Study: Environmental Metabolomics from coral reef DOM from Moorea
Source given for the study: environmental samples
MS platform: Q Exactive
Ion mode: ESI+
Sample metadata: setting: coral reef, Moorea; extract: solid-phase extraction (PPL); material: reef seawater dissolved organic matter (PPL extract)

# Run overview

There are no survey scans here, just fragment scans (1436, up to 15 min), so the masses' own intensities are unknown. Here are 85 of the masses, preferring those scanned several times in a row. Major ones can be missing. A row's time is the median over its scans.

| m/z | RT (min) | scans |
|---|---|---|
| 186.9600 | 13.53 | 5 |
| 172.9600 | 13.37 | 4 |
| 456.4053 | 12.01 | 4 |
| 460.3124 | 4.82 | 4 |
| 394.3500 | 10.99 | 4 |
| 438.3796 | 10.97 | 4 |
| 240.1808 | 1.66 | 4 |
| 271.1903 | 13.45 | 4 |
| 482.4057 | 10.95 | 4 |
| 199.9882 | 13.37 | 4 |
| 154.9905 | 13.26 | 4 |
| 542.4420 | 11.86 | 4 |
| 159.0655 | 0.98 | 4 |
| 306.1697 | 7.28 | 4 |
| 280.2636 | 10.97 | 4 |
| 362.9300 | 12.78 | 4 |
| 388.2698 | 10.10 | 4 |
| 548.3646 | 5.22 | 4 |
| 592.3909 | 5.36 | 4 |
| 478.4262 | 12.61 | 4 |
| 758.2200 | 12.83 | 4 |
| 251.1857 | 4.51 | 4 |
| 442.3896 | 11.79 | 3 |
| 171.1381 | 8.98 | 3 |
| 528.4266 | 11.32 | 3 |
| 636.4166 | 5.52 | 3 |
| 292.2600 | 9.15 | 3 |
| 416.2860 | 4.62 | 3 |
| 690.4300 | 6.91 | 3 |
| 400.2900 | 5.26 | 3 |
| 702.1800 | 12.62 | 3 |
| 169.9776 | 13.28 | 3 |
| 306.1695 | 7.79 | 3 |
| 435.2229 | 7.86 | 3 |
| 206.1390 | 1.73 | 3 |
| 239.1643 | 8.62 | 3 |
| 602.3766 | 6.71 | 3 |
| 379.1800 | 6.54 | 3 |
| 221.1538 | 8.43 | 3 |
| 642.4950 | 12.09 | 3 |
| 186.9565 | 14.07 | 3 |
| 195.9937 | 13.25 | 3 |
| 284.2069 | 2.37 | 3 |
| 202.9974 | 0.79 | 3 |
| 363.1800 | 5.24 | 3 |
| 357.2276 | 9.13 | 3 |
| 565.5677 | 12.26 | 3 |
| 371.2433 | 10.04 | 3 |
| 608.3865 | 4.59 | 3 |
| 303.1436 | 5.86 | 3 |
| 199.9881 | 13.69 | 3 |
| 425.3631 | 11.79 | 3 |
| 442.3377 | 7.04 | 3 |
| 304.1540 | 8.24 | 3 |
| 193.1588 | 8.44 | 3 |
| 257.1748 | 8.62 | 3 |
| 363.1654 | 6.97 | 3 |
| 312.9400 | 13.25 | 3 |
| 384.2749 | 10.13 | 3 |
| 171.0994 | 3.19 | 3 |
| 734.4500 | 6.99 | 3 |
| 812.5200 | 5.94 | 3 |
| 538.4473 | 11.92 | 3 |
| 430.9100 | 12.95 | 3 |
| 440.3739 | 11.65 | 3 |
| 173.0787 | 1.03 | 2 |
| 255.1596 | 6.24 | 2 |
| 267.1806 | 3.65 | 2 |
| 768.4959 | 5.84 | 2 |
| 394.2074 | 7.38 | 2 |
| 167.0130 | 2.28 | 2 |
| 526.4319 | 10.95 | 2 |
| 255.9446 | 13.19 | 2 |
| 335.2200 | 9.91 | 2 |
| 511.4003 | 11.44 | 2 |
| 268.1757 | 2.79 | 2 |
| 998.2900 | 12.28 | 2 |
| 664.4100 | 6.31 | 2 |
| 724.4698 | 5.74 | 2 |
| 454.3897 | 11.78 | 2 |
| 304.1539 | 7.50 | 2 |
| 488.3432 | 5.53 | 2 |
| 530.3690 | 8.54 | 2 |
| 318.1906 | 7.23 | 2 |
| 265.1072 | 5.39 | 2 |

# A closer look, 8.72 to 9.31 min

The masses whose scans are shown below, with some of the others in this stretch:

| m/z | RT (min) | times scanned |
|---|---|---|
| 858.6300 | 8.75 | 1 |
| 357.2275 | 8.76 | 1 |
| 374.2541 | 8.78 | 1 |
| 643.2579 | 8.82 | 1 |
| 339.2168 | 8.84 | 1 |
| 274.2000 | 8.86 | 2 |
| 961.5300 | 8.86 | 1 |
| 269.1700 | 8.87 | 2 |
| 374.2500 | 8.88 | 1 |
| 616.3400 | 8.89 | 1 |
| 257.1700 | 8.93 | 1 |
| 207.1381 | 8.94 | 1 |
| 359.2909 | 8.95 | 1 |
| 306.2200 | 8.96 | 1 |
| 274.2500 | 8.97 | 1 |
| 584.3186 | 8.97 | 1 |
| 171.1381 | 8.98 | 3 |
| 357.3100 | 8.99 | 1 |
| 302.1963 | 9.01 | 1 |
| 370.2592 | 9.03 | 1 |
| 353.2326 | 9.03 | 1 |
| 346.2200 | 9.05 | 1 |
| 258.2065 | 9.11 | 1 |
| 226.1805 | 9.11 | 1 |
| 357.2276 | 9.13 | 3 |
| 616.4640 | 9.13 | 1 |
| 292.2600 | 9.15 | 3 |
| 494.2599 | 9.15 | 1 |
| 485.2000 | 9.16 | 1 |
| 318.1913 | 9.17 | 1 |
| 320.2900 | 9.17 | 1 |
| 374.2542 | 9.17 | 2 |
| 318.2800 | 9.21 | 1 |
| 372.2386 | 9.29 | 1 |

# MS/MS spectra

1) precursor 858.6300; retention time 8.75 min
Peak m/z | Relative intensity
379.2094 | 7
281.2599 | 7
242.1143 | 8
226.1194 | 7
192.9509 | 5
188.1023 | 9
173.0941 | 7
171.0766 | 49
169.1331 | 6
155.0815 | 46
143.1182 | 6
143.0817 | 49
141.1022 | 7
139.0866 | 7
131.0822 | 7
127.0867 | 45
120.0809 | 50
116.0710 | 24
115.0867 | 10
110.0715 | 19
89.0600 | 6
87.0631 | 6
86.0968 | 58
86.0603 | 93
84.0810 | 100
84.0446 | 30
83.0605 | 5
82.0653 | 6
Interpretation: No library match. Formula: undetermined. Low-mass fragments fit 171.0766 C7H11N2O3+, 155.0815 C7H11N2O2+, 143.1182 C7H15N2O+, 143.0817 C6H11N2O2+, 141.1022 C7H13N2O+, 139.0866 C7H11N2O+, 131.0822 C5H11N2O2+, 127.0867 C6H11N2O+, 120.0809 C8H10N+, 116.0710 C5H10NO2+, 115.0867 C5H11N2O+, 110.0715 C5H8N3+, 89.0600 C4H9O2+, 86.0968 C5H12N+, 86.0603 C4H8NO+, 84.0810 C5H10N+, 84.0446 C4H6NO+, 82.0653 C5H8N+. Possible markers: 120.0809 (phenylalanine immonium), 110.0715 (histidine immonium), 86.0968 (leucine or isoleucine immonium).

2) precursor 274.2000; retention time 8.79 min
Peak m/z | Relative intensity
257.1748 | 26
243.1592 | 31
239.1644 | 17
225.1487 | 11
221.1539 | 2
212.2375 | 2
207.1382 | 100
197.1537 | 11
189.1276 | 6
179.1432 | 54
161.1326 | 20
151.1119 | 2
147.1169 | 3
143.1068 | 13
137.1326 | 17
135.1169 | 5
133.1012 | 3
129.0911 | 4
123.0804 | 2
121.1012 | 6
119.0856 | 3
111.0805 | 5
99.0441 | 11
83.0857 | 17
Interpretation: Tentative composition C14H28NO4+.
Peak assignments:
- m/z 83.0857 C6H11+
- m/z 99.0441 C5H7O2+
- m/z 111.0805 C7H11O+
- m/z 121.1012 C9H13+
- m/z 129.0911 C7H13O2+
- m/z 135.1169 C10H15+
- m/z 137.1326 C10H17+
- m/z 143.1068 C8H15O2+
- m/z 161.1326 C12H17+
- m/z 179.1432 C12H19O+
- m/z 189.1276 C13H17O+
- m/z 197.1537 C12H21O2+ loss of C2H7NO2
- m/z 207.1382 C13H19O2+
- m/z 225.1487 C13H21O3+
- m/z 239.1644 C14H23O3+ loss of H2O + NH3
- m/z 243.1592 C13H23O4+ loss of CH5N
- m/z 257.1748 C14H25O4+ loss of NH3

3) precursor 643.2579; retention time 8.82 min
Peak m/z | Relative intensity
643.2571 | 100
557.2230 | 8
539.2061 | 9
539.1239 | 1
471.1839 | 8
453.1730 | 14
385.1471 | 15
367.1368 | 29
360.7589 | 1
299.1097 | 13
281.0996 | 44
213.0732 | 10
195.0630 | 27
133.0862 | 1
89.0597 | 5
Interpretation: [M+Na]+ of C28H44O15, probably CC(O)CC(=O)OC(C)CC(=O)OC(C)CC(=O)OC(C)CC(=O)OC(C)CC(=O)OC(C)CC(=O)OC(C)CC(=O)O. Class: Carboxylic acids and derivatives.
Peak assignments:
- m/z 89.0597 C4H9O2+
- m/z 195.0630 C8H12NaO4+
- m/z 213.0732 C8H14NaO5+
- m/z 281.0996 C12H18NaO6+
- m/z 299.1097 C12H20NaO7+
- m/z 367.1368 C16H24NaO8+
- m/z 385.1471 C16H26NaO9+
- m/z 453.1730 C20H30NaO10+
- m/z 471.1839 C20H32NaO11+
- m/z 643.2571 C28H44NaO15+ precursor
Structure candidates for C28H44O15 [M+Na]+, most likely first:
- CC(O)CC(=O)OC(C)CC(=O)OC(C)CC(=O)OC(C)CC(=O)OC(C)CC(=O)OC(C)CC(=O)OC(C)CC(=O)O: 80%
- something else: 20%

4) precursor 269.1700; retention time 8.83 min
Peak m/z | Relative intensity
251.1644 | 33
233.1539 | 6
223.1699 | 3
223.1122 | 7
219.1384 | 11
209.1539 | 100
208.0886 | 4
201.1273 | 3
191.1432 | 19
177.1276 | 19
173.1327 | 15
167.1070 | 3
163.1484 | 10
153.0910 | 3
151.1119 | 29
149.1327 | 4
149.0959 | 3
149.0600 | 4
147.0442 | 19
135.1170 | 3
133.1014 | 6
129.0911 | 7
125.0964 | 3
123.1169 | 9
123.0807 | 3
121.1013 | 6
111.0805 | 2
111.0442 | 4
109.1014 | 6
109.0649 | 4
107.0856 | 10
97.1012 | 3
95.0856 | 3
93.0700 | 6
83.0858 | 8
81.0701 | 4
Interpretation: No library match. Formula: undetermined. Low-mass fragments fit 163.1484 C12H19+, 151.1119 C10H15O+, 133.1014 C10H13+, 123.1169 C9H15+, 121.1013 C9H13+, 109.1014 C8H13+, 107.0856 C8H11+, 93.0700 C7H9+, 83.0858 C6H11+.

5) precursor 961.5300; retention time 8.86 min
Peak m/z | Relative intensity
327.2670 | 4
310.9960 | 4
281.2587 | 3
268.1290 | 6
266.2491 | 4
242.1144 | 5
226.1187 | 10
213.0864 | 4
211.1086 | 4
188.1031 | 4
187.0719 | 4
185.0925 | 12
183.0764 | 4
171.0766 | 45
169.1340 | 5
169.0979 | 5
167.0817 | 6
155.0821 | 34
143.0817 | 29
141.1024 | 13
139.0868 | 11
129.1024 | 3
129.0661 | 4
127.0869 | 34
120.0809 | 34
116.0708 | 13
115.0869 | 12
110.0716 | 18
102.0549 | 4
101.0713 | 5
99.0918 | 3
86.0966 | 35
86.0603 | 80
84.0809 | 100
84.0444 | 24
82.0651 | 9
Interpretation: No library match. Formula: undetermined. Low-mass fragments fit 171.0766 C7H11N2O3+, 169.0979 C8H13N2O2+, 167.0817 C8H11N2O2+, 155.0821 C7H11N2O2+, 143.0817 C6H11N2O2+, 141.1024 C7H13N2O+, 139.0868 C7H11N2O+, 127.0869 C6H11N2O+, 120.0809 C8H10N+, 116.0708 C5H10NO2+, 115.0869 C5H11N2O+, 110.0716 C5H8N3+, 101.0713 C4H9N2O+, 86.0966 C5H12N+, 86.0603 C4H8NO+, 84.0809 C5H10N+, 84.0444 C4H6NO+, 82.0651 C5H8N+. Possible markers: 120.0809 (phenylalanine immonium), 110.0716 (histidine immonium), 86.0966 (leucine or isoleucine immonium).

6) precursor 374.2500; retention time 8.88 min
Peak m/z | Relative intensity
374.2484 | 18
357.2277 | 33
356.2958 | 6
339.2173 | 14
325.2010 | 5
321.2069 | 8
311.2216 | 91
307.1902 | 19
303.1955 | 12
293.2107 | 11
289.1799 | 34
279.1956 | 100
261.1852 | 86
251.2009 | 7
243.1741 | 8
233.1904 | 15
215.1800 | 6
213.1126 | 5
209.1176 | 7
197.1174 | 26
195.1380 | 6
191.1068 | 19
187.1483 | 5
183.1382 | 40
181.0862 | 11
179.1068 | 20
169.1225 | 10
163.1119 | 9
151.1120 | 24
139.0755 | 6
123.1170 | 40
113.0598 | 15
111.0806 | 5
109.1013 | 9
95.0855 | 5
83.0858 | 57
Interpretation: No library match. Formula: undetermined. Low-mass fragments fit 169.1225 C10H17O2+, 163.1119 C11H15O+, 151.1120 C10H15O+, 123.1170 C9H15+, 113.0598 C6H9O2+, 111.0806 C7H11O+, 109.1013 C8H13+, 95.0855 C7H11+, 83.0858 C6H11+.

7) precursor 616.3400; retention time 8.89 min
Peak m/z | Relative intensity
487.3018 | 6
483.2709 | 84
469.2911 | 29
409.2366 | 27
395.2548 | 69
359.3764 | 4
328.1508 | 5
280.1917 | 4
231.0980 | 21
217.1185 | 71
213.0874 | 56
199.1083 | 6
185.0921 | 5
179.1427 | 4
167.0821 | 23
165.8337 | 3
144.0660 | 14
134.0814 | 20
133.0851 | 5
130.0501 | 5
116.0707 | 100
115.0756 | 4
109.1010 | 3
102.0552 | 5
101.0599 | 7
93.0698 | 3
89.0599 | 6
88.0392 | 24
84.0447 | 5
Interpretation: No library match. Formula: undetermined. Low-mass fragments fit 167.0821 C8H11N2O2+, 144.0660 C6H10NO3+, 134.0814 C5H12NO3+, 130.0501 C5H8NO3+, 116.0707 C5H10NO2+, 101.0599 C5H9O2+, 89.0599 C4H9O2+, 88.0392 C3H6NO2+.

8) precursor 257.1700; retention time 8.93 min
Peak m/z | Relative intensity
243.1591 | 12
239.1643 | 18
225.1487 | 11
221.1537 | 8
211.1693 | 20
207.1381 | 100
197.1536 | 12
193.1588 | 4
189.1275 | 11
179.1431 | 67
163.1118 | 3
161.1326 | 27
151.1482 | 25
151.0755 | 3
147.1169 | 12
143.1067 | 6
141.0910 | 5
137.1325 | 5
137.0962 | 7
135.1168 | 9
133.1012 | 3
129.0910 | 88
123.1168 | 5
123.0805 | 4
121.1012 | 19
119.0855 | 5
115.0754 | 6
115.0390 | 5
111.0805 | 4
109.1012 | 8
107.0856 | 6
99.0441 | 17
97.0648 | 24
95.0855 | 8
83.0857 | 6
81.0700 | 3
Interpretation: The ion at 129.0910 would be the monomer if this is a proton-bound dimer. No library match. Formula: undetermined. Low-mass fragments fit 151.1482 C11H19+, 137.1325 C10H17+, 137.0962 C9H13O+, 135.1168 C10H15+, 121.1012 C9H13+, 109.1012 C8H13+, 107.0856 C8H11+, 97.0648 C6H9O+, 95.0855 C7H11+, 83.0857 C6H11+.

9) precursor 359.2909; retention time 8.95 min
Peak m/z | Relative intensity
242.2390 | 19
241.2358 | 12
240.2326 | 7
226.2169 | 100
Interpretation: Tentative composition C19H39N2O4+. This ion alone may not settle the call.
Peak assignments:
- m/z 226.2169 C14H28NO+
- m/z 240.2326 C15H30NO+

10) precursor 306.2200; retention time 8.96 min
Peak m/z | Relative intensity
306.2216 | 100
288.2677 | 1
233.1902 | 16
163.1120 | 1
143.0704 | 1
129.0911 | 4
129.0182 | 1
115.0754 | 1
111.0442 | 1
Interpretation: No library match. Formula: undetermined. Low-mass fragments fit 129.0911 C7H13O2+, 115.0754 C6H11O2+.

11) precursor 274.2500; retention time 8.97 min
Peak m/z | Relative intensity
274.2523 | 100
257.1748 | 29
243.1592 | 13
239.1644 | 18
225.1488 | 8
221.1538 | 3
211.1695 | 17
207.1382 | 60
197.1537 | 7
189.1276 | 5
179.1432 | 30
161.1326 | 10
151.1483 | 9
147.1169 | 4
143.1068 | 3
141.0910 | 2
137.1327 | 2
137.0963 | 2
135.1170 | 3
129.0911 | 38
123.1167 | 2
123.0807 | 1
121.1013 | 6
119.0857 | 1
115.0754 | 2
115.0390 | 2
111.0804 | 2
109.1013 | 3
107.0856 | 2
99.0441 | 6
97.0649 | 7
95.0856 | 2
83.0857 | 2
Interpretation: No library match. Formula: undetermined. Low-mass fragments fit 151.1483 C11H19+, 143.1068 C8H15O2+, 129.0911 C7H13O2+.

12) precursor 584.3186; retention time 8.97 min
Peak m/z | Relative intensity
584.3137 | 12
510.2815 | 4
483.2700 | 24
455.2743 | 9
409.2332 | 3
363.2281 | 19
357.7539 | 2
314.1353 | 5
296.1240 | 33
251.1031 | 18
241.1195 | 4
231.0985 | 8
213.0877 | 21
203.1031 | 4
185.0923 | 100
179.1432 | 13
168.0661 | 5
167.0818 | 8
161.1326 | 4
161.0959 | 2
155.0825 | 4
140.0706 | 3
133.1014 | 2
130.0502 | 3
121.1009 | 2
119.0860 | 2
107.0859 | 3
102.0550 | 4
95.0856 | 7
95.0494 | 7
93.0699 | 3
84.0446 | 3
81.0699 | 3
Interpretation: Tentative composition C28H46N3O10+.
Peak assignments:
- m/z 95.0494 C6H7O+
- m/z 95.0856 C7H11+
- m/z 155.0825 C7H11N2O2+
- m/z 161.1326 C12H17+
- m/z 167.0818 C8H11N2O2+
- m/z 168.0661 C8H10NO3+
- m/z 179.1432 C12H19O+
- m/z 185.0923 C8H13N2O3+
- m/z 203.1031 C8H15N2O4+
- m/z 213.0877 C9H13N2O4+
- m/z 231.0985 C9H15N2O5+
- m/z 251.1031 C12H15N2O4+
- m/z 296.1240 C13H18N3O5+
- m/z 314.1353 C13H20N3O6+
- m/z 363.2281 C20H31N2O4+
- m/z 455.2743 C23H39N2O7+
- m/z 483.2700 C24H39N2O8+
- m/z 584.3137 C28H46N3O10+ precursor

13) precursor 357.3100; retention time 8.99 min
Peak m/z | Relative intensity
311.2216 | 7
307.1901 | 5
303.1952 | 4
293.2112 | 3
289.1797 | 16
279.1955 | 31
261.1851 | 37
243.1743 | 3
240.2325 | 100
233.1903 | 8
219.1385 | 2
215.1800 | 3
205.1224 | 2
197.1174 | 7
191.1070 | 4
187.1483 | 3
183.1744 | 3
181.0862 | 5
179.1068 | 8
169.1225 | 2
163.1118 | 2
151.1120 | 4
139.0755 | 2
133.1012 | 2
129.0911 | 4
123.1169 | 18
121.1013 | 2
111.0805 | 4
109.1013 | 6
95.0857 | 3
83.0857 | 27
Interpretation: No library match. Formula: undetermined. Low-mass fragments fit 123.1169 C9H15+, 109.1013 C8H13+, 83.0857 C6H11+.

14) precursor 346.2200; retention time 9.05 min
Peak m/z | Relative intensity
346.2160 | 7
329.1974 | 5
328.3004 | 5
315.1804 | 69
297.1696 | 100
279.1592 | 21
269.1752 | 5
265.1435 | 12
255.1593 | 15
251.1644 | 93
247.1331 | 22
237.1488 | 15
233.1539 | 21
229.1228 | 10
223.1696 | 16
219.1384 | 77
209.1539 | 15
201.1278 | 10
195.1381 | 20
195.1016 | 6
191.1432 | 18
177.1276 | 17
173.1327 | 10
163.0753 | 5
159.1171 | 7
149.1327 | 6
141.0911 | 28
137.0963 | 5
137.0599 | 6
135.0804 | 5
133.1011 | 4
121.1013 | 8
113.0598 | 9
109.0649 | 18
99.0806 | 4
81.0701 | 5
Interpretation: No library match. Formula: undetermined. Low-mass fragments fit 173.1327 C13H17+, 159.1171 C12H15+, 149.1327 C11H17+, 141.0911 C8H13O2+, 135.0804 C9H11O+, 121.1013 C9H13+, 113.0598 C6H9O2+, 109.0649 C7H9O+, 81.0701 C6H9+.

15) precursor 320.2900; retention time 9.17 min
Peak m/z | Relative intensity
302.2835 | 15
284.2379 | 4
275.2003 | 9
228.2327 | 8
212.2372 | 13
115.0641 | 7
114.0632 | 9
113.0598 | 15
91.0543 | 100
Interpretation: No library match. Formula: undetermined. Low-mass fragments fit 113.0598 C6H9O2+, 91.0543 C7H7+. Possible markers: 91.0543 (benzyl or tropylium).

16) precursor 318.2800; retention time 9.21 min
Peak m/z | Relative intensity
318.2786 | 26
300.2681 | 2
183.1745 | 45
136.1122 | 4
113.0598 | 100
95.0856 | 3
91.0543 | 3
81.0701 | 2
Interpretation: Tentative composition C21H36NO+.

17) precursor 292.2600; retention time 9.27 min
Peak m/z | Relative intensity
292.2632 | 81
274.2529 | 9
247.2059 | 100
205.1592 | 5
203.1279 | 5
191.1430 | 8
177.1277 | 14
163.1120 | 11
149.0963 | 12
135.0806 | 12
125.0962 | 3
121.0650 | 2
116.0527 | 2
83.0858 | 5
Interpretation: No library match. Formula: undetermined.

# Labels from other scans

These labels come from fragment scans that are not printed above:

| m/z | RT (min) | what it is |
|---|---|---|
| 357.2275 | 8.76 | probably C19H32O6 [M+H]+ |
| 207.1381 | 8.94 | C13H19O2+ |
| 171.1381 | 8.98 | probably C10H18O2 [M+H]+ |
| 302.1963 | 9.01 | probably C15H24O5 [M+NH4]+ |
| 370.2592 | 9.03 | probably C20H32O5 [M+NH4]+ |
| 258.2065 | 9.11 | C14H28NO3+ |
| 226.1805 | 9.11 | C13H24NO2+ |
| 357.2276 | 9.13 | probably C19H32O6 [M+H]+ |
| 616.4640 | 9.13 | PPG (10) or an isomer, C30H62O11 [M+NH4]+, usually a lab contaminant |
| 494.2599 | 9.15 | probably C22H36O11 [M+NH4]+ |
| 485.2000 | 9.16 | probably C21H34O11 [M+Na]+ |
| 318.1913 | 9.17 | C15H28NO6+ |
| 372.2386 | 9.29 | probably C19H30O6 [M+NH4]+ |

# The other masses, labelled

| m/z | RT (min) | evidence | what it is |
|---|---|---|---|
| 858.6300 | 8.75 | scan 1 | unknown |
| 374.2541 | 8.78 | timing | probably [M+NH4]+ of the molecule that gives 357.2275 (C19H32O6) |
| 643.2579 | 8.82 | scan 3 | likely CC(O)CC(=O)OC(C)CC(=O)OC(C)CC(=O)OC(C)CC(=O)OC(C)CC(=O)OC(C)CC(=O)OC(C)CC(=O)O, C28H44O15 [M+Na]+, usually a lab contaminant |
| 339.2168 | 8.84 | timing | probably [M+H-H2O]+ of the molecule that gives 357.2275 (C19H32O6) |
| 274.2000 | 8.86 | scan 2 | tentatively C14H28NO4+ |
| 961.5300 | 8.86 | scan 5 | unknown |
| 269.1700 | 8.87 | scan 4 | unknown |
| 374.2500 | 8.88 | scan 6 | unknown |
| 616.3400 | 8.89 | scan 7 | unknown |
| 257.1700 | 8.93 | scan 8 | unknown |
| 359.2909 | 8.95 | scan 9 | tentatively C19H39N2O4+ |
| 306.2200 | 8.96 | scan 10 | unknown |
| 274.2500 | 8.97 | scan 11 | unknown |
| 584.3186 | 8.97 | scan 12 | tentatively C28H46N3O10+ |
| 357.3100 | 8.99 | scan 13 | unknown |
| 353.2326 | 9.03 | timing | probably [M+H]+ of the molecule that gives 370.2592 (C20H32O5) |
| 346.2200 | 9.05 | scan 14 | unknown |
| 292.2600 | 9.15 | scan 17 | unknown |
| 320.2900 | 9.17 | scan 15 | unknown |
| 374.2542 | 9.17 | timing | probably [M+NH4]+ of the molecule that gives 357.2276 (C19H32O6) |
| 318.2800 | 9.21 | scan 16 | tentatively C21H36NO+ |

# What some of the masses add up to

- At 8.76 min, 3 masses probably come from one molecule, C19H32O6: 357.2275 [M+H]+, 374.2541 [M+NH4]+ and 339.2168 [M+H-H2O]+.
- At 9.03 min, 2 masses probably come from one molecule, C20H32O5: 370.2592 [M+NH4]+ and 353.2326 [M+H]+.
- At 9.13 min, 2 masses probably come from one molecule, C19H32O6: 357.2276 [M+H]+ and 374.2542 [M+NH4]+.